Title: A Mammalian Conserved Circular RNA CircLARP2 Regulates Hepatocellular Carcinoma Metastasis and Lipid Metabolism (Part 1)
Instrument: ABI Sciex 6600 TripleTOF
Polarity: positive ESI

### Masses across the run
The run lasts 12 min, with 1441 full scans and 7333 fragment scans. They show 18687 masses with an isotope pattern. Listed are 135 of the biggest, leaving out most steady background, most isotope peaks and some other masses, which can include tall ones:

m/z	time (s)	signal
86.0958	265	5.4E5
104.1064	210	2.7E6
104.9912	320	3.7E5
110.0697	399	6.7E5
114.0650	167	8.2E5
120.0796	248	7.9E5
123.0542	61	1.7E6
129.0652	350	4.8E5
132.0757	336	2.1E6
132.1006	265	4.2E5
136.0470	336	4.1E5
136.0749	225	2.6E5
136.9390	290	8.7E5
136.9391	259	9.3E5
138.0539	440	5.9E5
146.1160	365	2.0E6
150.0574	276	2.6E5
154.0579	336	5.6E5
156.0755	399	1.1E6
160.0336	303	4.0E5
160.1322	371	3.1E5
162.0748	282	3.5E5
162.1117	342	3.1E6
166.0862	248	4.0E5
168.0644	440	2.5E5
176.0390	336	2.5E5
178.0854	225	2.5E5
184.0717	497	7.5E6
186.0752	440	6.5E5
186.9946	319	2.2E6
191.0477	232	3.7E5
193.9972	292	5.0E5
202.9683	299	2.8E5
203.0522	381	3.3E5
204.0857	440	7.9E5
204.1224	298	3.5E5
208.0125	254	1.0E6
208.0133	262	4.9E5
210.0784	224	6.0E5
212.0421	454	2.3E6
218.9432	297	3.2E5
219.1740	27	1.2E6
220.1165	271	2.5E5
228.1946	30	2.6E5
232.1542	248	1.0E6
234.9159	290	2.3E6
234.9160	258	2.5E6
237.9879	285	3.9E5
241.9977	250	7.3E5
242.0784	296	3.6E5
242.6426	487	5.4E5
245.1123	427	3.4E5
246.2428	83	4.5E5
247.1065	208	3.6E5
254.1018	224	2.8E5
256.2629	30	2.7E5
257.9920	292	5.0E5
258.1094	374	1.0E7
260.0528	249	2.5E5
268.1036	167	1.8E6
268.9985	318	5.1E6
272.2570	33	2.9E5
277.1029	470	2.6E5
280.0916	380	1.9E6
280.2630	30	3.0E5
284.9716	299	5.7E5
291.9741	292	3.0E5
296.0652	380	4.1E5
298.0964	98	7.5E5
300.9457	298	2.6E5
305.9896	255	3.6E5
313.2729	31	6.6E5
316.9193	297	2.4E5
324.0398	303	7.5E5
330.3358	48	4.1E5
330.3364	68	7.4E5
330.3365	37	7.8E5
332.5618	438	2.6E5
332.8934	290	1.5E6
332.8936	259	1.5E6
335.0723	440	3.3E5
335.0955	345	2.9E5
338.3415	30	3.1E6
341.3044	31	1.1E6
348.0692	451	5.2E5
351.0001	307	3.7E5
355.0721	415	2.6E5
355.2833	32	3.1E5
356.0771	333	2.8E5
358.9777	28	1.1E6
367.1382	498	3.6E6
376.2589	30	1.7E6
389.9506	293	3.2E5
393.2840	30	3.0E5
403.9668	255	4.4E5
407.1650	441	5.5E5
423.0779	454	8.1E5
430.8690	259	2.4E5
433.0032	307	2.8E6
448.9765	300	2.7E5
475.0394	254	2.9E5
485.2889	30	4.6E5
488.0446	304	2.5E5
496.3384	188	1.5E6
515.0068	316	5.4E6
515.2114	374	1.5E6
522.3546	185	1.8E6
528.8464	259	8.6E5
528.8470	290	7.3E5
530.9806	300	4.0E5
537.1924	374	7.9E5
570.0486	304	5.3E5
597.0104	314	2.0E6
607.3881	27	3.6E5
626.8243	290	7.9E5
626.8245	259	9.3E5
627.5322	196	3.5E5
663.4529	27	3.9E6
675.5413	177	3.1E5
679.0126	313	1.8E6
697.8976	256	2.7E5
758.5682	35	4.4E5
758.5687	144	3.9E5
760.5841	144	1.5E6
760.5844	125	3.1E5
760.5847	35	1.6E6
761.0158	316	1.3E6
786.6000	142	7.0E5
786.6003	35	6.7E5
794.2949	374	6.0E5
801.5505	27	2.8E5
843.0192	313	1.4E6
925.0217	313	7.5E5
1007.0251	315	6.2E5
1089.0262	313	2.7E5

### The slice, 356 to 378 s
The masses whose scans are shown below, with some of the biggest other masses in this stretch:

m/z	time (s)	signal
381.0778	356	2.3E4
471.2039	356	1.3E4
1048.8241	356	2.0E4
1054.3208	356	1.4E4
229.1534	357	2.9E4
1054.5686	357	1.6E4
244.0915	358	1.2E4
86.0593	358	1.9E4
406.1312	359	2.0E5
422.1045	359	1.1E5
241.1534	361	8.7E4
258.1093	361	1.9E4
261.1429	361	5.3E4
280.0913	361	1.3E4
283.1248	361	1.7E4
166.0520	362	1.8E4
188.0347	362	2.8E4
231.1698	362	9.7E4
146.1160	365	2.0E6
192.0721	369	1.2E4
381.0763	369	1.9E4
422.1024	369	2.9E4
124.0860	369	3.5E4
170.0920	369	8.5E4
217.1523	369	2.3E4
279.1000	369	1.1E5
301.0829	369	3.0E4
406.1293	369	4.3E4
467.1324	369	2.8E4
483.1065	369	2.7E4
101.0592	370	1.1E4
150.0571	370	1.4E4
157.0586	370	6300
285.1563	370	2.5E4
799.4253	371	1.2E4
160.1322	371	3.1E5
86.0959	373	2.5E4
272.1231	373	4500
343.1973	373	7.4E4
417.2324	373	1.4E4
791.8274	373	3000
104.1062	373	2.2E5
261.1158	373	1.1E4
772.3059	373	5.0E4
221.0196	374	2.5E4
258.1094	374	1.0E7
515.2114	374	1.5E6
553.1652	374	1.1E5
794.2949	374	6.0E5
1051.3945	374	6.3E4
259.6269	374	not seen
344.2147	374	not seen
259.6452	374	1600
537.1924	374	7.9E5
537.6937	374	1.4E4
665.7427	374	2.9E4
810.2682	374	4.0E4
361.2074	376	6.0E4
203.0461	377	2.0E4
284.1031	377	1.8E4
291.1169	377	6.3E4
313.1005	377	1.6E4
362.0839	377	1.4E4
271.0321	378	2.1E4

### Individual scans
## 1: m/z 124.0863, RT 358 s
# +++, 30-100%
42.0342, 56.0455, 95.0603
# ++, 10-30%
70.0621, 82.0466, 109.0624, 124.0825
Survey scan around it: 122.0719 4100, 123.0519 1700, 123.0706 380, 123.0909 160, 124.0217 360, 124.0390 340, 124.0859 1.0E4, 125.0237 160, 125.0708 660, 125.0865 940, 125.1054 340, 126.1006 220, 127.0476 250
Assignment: Composition C6H10N3+; not identified further. May be an in-source fragment.
Peaks: 95.0603 = C5H7N2+; 42.0342 = C2H4N+

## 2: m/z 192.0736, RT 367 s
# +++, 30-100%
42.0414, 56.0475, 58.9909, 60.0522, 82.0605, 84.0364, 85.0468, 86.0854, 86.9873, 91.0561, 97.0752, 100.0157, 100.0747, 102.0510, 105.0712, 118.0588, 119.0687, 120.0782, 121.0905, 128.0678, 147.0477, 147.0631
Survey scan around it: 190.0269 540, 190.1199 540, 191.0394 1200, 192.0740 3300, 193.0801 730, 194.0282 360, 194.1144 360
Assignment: Composition C7H11N3NaO2+; not identified further. This ion alone may not settle the call. Some main peaks are unassigned, so the spectrum may be mixed.

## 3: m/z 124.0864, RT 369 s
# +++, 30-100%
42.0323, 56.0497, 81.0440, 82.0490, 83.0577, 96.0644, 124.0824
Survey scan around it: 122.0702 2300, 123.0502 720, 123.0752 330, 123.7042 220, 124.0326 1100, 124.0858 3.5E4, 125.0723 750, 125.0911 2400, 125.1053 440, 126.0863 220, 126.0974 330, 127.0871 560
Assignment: Composition C6H10N3+; not identified further. May be an in-source fragment.
Peaks: 81.0440 = C4H5N2+; 56.0497 = C3H6N+; 42.0323 = C2H4N+

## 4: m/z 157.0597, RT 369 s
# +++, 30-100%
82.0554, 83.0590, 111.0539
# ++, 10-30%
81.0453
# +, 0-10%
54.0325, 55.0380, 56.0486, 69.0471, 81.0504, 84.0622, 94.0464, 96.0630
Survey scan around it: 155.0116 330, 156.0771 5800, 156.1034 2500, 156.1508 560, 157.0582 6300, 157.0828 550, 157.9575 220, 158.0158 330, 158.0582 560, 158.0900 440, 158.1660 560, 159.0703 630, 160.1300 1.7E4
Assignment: [M+H]+ of C6H8N2O3, probably O=C(O)C(O)Cc1c[nH]cn1. Class: Azoles.
Peaks: 111.0539 = C5H7N2O+; 83.0590 = C4H7N2+; 81.0453 = C4H5N2+; 56.0486 = C3H6N+; 54.0325 = C3H4N+
Chance of each structure for C6H8N2O3 [M+H]+: O=C(O)C(O)Cc1c[nH]cn1, p=0.80; other, p=0.20

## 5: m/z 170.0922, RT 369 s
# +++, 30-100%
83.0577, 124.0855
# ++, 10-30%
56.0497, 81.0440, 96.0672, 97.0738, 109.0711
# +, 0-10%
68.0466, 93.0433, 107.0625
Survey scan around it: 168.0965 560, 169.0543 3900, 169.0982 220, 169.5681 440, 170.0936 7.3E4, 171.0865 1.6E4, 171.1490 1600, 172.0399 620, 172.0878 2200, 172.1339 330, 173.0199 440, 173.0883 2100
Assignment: [M+H]+ of C7H11N3O2, probably 1-Methyl-L-histidine, Cn1cnc(CC(N)C(=O)O)c1. Class: Carboxylic acids and derivatives.
Peaks: 124.0855 = C6H10N3+; 93.0433 = C5H5N2+; 81.0440 = C4H5N2+; 56.0497 = C3H6N+
Chance of each structure for C7H11N3O2 [M+H]+: 1-Methyl-L-histidine, Cn1cnc(CC(N)C(=O)O)c1, p=0.88; other, p=0.12

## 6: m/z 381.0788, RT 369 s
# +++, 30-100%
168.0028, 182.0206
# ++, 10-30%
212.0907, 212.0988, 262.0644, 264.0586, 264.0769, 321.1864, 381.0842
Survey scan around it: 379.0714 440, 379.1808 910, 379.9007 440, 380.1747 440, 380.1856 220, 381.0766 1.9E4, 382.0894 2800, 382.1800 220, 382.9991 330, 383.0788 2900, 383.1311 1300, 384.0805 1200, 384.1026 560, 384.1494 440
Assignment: Formula candidates: C14H19N2NaO7P+ 0.14.

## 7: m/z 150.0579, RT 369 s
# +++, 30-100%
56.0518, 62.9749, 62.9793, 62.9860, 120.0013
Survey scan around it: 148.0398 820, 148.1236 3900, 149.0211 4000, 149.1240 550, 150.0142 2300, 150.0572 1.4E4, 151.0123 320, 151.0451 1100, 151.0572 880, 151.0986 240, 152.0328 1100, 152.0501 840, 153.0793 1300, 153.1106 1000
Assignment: Ion formula probably C5H12NO2S+. Some main peaks are unassigned, so the spectrum may be mixed.

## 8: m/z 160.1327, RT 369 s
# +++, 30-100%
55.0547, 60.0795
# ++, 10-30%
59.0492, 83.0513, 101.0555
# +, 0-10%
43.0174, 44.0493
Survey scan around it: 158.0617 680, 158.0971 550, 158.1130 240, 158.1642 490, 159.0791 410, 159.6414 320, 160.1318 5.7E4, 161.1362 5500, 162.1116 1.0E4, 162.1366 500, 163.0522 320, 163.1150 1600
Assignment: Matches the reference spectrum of 5-Aminovaleric acid betaine. Formula C8H18NO2, ion [M]+, structure C[N+](C)(C)CCCCC(=O)O. Class: Fatty Acyls.
Peaks: 60.0795 = C3H10N+ protonated trimethylamine; 59.0492 = C3H7O+; 55.0547 = C4H7+; 44.0493 = C2H6N+; 43.0174 = C2H3O+

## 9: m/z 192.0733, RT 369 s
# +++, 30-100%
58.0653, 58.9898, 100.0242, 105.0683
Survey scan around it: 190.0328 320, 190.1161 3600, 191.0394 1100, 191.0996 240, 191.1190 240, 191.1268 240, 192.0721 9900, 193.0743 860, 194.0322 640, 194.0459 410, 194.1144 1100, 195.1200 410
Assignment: [M+Na]+ of C7H11N3O2, probably 1-Methyl-L-histidine, Cn1cnc(CC(N)C(=O)O)c1. Class: Carboxylic acids and derivatives. This ion alone may not settle the call.
Peaks: 58.0653 = C3H8N+

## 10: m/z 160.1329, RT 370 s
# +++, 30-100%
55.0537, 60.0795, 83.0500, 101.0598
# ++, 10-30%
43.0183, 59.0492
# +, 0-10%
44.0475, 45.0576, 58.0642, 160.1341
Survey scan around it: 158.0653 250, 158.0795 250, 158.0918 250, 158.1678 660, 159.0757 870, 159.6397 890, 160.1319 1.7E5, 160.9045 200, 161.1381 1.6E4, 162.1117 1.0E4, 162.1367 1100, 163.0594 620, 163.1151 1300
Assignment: Level 2: 5-Aminovaleric acid betaine | C8H18NO2 | [M]+ | C[N+](C)(C)CCCCC(=O)O. Compound class: Lipids and lipid-like molecules > Fatty Acyls.
Peaks: 160.1341 = C8H18NO2+ precursor; 101.0598 = C5H9O2+; 83.0500 = C5H7O+; 60.0795 = C3H10N+ protonated trimethylamine; 59.0492 = C3H7O+; 58.0642 = C3H8N+ dimethyliminium; 55.0537 = C4H7+; 43.0183 = C2H3O+

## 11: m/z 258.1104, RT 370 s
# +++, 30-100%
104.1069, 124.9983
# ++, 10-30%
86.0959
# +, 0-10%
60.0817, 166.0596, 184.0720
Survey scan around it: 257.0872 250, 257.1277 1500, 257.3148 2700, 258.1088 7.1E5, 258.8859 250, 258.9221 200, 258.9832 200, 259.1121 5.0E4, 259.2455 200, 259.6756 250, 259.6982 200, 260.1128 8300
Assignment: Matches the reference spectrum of Glycero-3-phosphocholine. Formula C8H20NO6P, ion [M+H]+, structure C[N+](C)(C)CCOP(=O)([O-])OCC(O)CO. Compound class: Lipids and lipid-like molecules > Glycerophospholipids.
Peaks: 184.0720 = C5H15NO4P+; 124.9983 = C2H6O4P+; 104.1069 = C5H14NO+; 86.0959 = C5H12N+; 60.0817 = C3H10N+

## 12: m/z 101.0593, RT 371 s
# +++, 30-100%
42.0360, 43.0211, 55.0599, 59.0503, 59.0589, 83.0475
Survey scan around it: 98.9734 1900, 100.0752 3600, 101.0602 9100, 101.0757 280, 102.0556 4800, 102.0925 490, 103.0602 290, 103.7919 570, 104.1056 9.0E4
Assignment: Appears at about the same time as scan 10, whose fragments include this mass, so it may be a piece formed before the scan. Going by this scan only: Ion formula probably C5H9O2+. Some main peaks are unassigned, so the spectrum may be mixed.

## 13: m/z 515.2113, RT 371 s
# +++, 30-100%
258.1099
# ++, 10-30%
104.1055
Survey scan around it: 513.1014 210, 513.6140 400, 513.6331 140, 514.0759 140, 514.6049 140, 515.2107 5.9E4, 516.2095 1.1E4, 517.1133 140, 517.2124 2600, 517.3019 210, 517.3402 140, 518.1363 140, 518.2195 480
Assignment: Elutes with scan 11, and the two masses fit one molecule, C8H20NO6P, as [M+H]+ there and [2M+H]+ here. The ion is then C16H41N2O12P2+.
Peaks: 104.1055 = C5H14NO+

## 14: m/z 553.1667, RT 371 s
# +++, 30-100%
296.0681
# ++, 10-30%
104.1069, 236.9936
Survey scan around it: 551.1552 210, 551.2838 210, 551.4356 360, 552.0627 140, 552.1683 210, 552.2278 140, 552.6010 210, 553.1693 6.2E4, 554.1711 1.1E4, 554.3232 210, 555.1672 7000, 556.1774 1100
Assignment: Elutes with scan 11, and together they fit one molecule, C8H20NO6P, as [M+H]+ there and [2M+K]+ here. The ion is then C16H40KN2O12P2+.
Peaks: 104.1069 = C5H14NO+

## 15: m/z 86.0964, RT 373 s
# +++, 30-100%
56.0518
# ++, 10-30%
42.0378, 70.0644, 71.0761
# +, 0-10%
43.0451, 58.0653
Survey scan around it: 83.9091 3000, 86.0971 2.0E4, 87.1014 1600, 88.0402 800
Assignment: Appears at about the same time as scan 11, whose fragments include this mass, so it may be a piece broken off in the ion source. Going by this scan only: Composition C5H12N+; not identified further. May be an in-source fragment. Some main peaks are unassigned, so the spectrum may be mixed.

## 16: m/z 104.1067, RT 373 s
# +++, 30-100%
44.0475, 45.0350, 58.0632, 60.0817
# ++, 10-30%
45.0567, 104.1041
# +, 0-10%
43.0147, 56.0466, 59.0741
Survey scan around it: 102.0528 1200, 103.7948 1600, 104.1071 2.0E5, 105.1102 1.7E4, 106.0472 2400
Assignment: Appears at about the same time as scan 11, whose fragments include this mass, so it may be a piece broken off in the ion source. Going by this scan only: Choline, C5H14NO, [M]+, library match (level 2). SMILES C[N+](C)(C)CCO. Belongs to Organic nitrogen compounds > Organonitrogen compounds.
Peaks: 60.0817 = C3H10N+ protonated trimethylamine

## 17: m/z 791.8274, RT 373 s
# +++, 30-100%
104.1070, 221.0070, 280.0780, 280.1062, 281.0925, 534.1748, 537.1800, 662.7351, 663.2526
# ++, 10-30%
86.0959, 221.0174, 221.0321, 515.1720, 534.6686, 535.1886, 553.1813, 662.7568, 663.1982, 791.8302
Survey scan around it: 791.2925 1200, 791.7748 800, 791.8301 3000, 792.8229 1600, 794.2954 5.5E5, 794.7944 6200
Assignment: Small ions: 104.1070 C5H14NO+, 86.0959 C5H12N+.

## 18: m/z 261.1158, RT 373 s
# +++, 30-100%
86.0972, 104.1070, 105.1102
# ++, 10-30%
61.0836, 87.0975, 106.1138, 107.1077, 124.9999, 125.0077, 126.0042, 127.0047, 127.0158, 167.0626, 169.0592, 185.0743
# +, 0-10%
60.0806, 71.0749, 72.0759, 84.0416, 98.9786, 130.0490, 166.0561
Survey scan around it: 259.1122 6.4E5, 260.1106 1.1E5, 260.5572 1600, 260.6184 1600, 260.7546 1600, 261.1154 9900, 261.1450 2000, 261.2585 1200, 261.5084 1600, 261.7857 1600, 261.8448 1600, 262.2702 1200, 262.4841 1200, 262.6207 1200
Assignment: Small ions: 60.0806 C3H10N+. The spectrum may be mixed.

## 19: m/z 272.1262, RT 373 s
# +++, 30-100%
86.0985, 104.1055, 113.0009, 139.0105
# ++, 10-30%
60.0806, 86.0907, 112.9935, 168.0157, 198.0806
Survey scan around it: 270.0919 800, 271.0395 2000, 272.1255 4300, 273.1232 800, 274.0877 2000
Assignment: [M+H]+ of C9H22NO6P; best candidate, uncertain: COCC(O)COP(=O)([O-])OCC[N+](C)(C)C.

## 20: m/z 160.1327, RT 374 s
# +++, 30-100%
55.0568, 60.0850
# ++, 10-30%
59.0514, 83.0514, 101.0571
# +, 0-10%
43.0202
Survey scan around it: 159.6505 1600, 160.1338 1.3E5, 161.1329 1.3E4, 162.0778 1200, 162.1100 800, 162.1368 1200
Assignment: Ion formula probably C8H18NO2+. This spectrum alone may not be enough to confirm it. Some main peaks are unassigned, so the spectrum may be mixed.

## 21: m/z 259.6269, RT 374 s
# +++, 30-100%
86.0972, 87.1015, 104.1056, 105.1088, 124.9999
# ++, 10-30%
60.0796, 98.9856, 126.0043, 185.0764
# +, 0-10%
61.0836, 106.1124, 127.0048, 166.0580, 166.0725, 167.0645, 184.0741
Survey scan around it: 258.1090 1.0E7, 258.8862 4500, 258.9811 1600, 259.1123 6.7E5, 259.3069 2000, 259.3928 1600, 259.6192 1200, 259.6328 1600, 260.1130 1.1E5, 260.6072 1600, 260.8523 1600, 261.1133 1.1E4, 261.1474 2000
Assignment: No confident match or formula.

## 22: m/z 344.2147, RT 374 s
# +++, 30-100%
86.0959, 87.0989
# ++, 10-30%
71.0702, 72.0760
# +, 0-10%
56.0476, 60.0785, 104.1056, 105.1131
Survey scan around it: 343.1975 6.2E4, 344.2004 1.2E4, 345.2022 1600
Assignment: Small ions: 105.1131 C3H13N4+, 104.1056 C5H14NO+, 86.0959 C5H12N+.

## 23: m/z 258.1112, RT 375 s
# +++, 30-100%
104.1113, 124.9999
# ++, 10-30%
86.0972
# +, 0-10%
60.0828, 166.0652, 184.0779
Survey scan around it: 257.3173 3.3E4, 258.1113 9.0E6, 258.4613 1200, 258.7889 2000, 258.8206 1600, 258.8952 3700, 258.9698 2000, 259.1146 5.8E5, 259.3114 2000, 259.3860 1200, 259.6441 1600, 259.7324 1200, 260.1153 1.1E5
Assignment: Neutral formula C8H20NO6P ([M+H]+); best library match Glycero-3-phosphocholine, SMILES C[N+](C)(C)CCOP(=O)([O-])OCC(O)CO. (Lipids and lipid-like molecules / Glycerophospholipids).
Peaks: 124.9999 = C2H6O4P+; 86.0972 = C5H12N+

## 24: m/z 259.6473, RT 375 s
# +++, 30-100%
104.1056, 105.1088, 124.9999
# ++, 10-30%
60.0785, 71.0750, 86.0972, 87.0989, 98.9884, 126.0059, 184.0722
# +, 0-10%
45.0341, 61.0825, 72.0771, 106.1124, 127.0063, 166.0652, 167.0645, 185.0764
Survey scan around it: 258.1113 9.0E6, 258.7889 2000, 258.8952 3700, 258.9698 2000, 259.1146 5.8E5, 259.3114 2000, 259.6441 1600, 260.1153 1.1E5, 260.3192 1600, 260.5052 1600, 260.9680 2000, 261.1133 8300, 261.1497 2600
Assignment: Small ions: 45.0341 C2H5O+.

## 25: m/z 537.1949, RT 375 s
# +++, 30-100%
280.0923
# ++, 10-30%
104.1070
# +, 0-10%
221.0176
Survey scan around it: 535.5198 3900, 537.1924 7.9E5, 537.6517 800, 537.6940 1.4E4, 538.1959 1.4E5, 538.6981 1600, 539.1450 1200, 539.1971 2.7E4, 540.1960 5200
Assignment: Comes out with scan 11, and the two masses fit one molecule, C8H20NO6P, as [M+H]+ there and [2M+Na]+ here. That would make the ion C16H40N2NaO12P2+.
Peaks: 104.1070 = C5H14NO+

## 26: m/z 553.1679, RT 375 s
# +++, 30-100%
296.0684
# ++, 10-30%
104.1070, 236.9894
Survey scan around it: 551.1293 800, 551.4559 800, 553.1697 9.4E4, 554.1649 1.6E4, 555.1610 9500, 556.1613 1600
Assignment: Appears at about the same time as scan 11, and the two masses fit one molecule, C8H20NO6P, as [M+H]+ there and [2M+K]+ here. The ion is then C16H40KN2O12P2+.
Peaks: 104.1070 = C5H14NO+

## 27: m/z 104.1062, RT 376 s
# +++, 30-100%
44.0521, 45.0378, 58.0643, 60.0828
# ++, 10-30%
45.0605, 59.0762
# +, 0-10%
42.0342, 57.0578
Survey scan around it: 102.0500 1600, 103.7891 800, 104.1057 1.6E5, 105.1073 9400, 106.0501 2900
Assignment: Elutes with scan 11, whose fragments include this mass, so it may be a piece formed before the scan. Without that clue: Composition C5H14NO+; not identified further. May be an in-source fragment. Some main peaks are unassigned, so the spectrum may be mixed.

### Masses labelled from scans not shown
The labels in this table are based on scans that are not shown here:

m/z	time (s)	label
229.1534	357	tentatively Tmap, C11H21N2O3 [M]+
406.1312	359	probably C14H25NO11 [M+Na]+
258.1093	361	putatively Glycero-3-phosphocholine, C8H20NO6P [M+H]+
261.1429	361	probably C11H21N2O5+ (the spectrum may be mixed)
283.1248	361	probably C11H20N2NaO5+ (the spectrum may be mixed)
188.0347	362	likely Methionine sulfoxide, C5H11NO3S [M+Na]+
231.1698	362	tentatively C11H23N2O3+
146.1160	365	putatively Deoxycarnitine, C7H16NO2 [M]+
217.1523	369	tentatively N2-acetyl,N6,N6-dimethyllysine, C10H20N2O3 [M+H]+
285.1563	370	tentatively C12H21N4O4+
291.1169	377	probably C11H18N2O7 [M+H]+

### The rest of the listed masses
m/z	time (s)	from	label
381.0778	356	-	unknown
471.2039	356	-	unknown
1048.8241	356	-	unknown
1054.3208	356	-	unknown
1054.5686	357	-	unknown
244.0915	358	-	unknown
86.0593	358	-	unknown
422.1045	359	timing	probably [M+K]+ of the molecule that gives 406.1312 (C14H25NO11)
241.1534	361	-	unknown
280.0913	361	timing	probably [M+Na]+ of the molecule that gives 258.1093 (putatively Glycero-3-phosphocholine)
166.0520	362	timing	probably [M+H]+ of the molecule that gives 188.0347 (likely Methionine sulfoxide)
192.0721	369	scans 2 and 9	likely 1-Methyl-L-histidine, C7H11N3O2 [M+Na]+
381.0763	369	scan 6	unknown
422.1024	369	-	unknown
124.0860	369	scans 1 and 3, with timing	C6H10N3+, probably an in-source fragment of the molecule that gives 170.0920 (likely 1-Methyl-L-histidine)
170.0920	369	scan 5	likely 1-Methyl-L-histidine, C7H11N3O2 [M+H]+
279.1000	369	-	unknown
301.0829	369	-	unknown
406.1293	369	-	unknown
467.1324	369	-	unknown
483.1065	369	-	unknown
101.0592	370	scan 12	tentatively C5H9O2+ (the spectrum may be mixed)
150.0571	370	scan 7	tentatively C5H12NO2S+ (the spectrum may be mixed)
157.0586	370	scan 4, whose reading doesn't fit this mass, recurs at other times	unknown (perhaps background, or a peak's tail)
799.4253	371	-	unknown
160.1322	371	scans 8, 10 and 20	putatively 5-Aminovaleric acid betaine, C8H18NO2 [M]+
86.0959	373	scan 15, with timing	C5H12N+, probably an in-source fragment of the molecule that gives 258.1094 (putatively Glycero-3-phosphocholine)
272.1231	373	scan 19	tentatively COCC(O)COP(=O)([O-])OCC[N+](C)(C)C, C9H22NO6P [M+H]+
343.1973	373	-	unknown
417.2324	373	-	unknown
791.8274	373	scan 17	unknown
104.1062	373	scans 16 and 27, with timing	putatively Choline, C5H14NO [M]+, though it may just be an in-source fragment of the molecule that gives 258.1094 (putatively Glycero-3-phosphocholine)
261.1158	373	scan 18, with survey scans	probably an isotope peak of 258.1094
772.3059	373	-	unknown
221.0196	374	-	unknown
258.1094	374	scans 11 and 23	putatively Glycero-3-phosphocholine, C8H20NO6P [M+H]+
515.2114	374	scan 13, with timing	probably [2M+H]+ of the molecule that gives 258.1094 (putatively Glycero-3-phosphocholine)
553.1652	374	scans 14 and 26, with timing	probably [2M+K]+ of the molecule that gives 258.1094 (putatively Glycero-3-phosphocholine)
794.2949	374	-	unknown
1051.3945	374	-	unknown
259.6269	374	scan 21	unknown
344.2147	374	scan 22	unknown
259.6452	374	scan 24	unknown
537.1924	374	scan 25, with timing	probably [2M+Na]+ of the molecule that gives 258.1094 (putatively Glycero-3-phosphocholine)
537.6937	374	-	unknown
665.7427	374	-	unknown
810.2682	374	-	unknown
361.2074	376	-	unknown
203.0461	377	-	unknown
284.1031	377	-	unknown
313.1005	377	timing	probably [M+Na]+ of the molecule that gives 291.1169 (C11H18N2O7)
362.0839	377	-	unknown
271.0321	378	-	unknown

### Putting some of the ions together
- At 359 s, 2 masses probably come from one molecule, C14H25NO11: 406.1312 [M+Na]+ and 422.1045 [M+K]+.
- At 361 s, 2 masses probably come from one molecule, putatively Glycero-3-phosphocholine (C8H20NO6P): 258.1093 [M+H]+ and 280.0913 [M+Na]+.
- At 362 s, 2 masses probably come from one molecule, likely Methionine sulfoxide (C5H11NO3S): 188.0347 [M+Na]+ and 166.0520 [M+H]+.
- At 369 s, 2 masses probably come from one molecule, likely 1-Methyl-L-histidine (C7H11N3O2): 170.0920 [M+H]+ and 124.0860 fragment.
- At 374 s, 5 masses probably come from one molecule, putatively Glycero-3-phosphocholine (C8H20NO6P): 258.1094 [M+H]+, 515.2114 [2M+H]+, 537.1924 [2M+Na]+, 553.1652 [2M+K]+ and 86.0959 fragment.
- At 377 s, 2 masses probably come from one molecule, C11H18N2O7: 291.1169 [M+H]+ and 313.1005 [M+Na]+.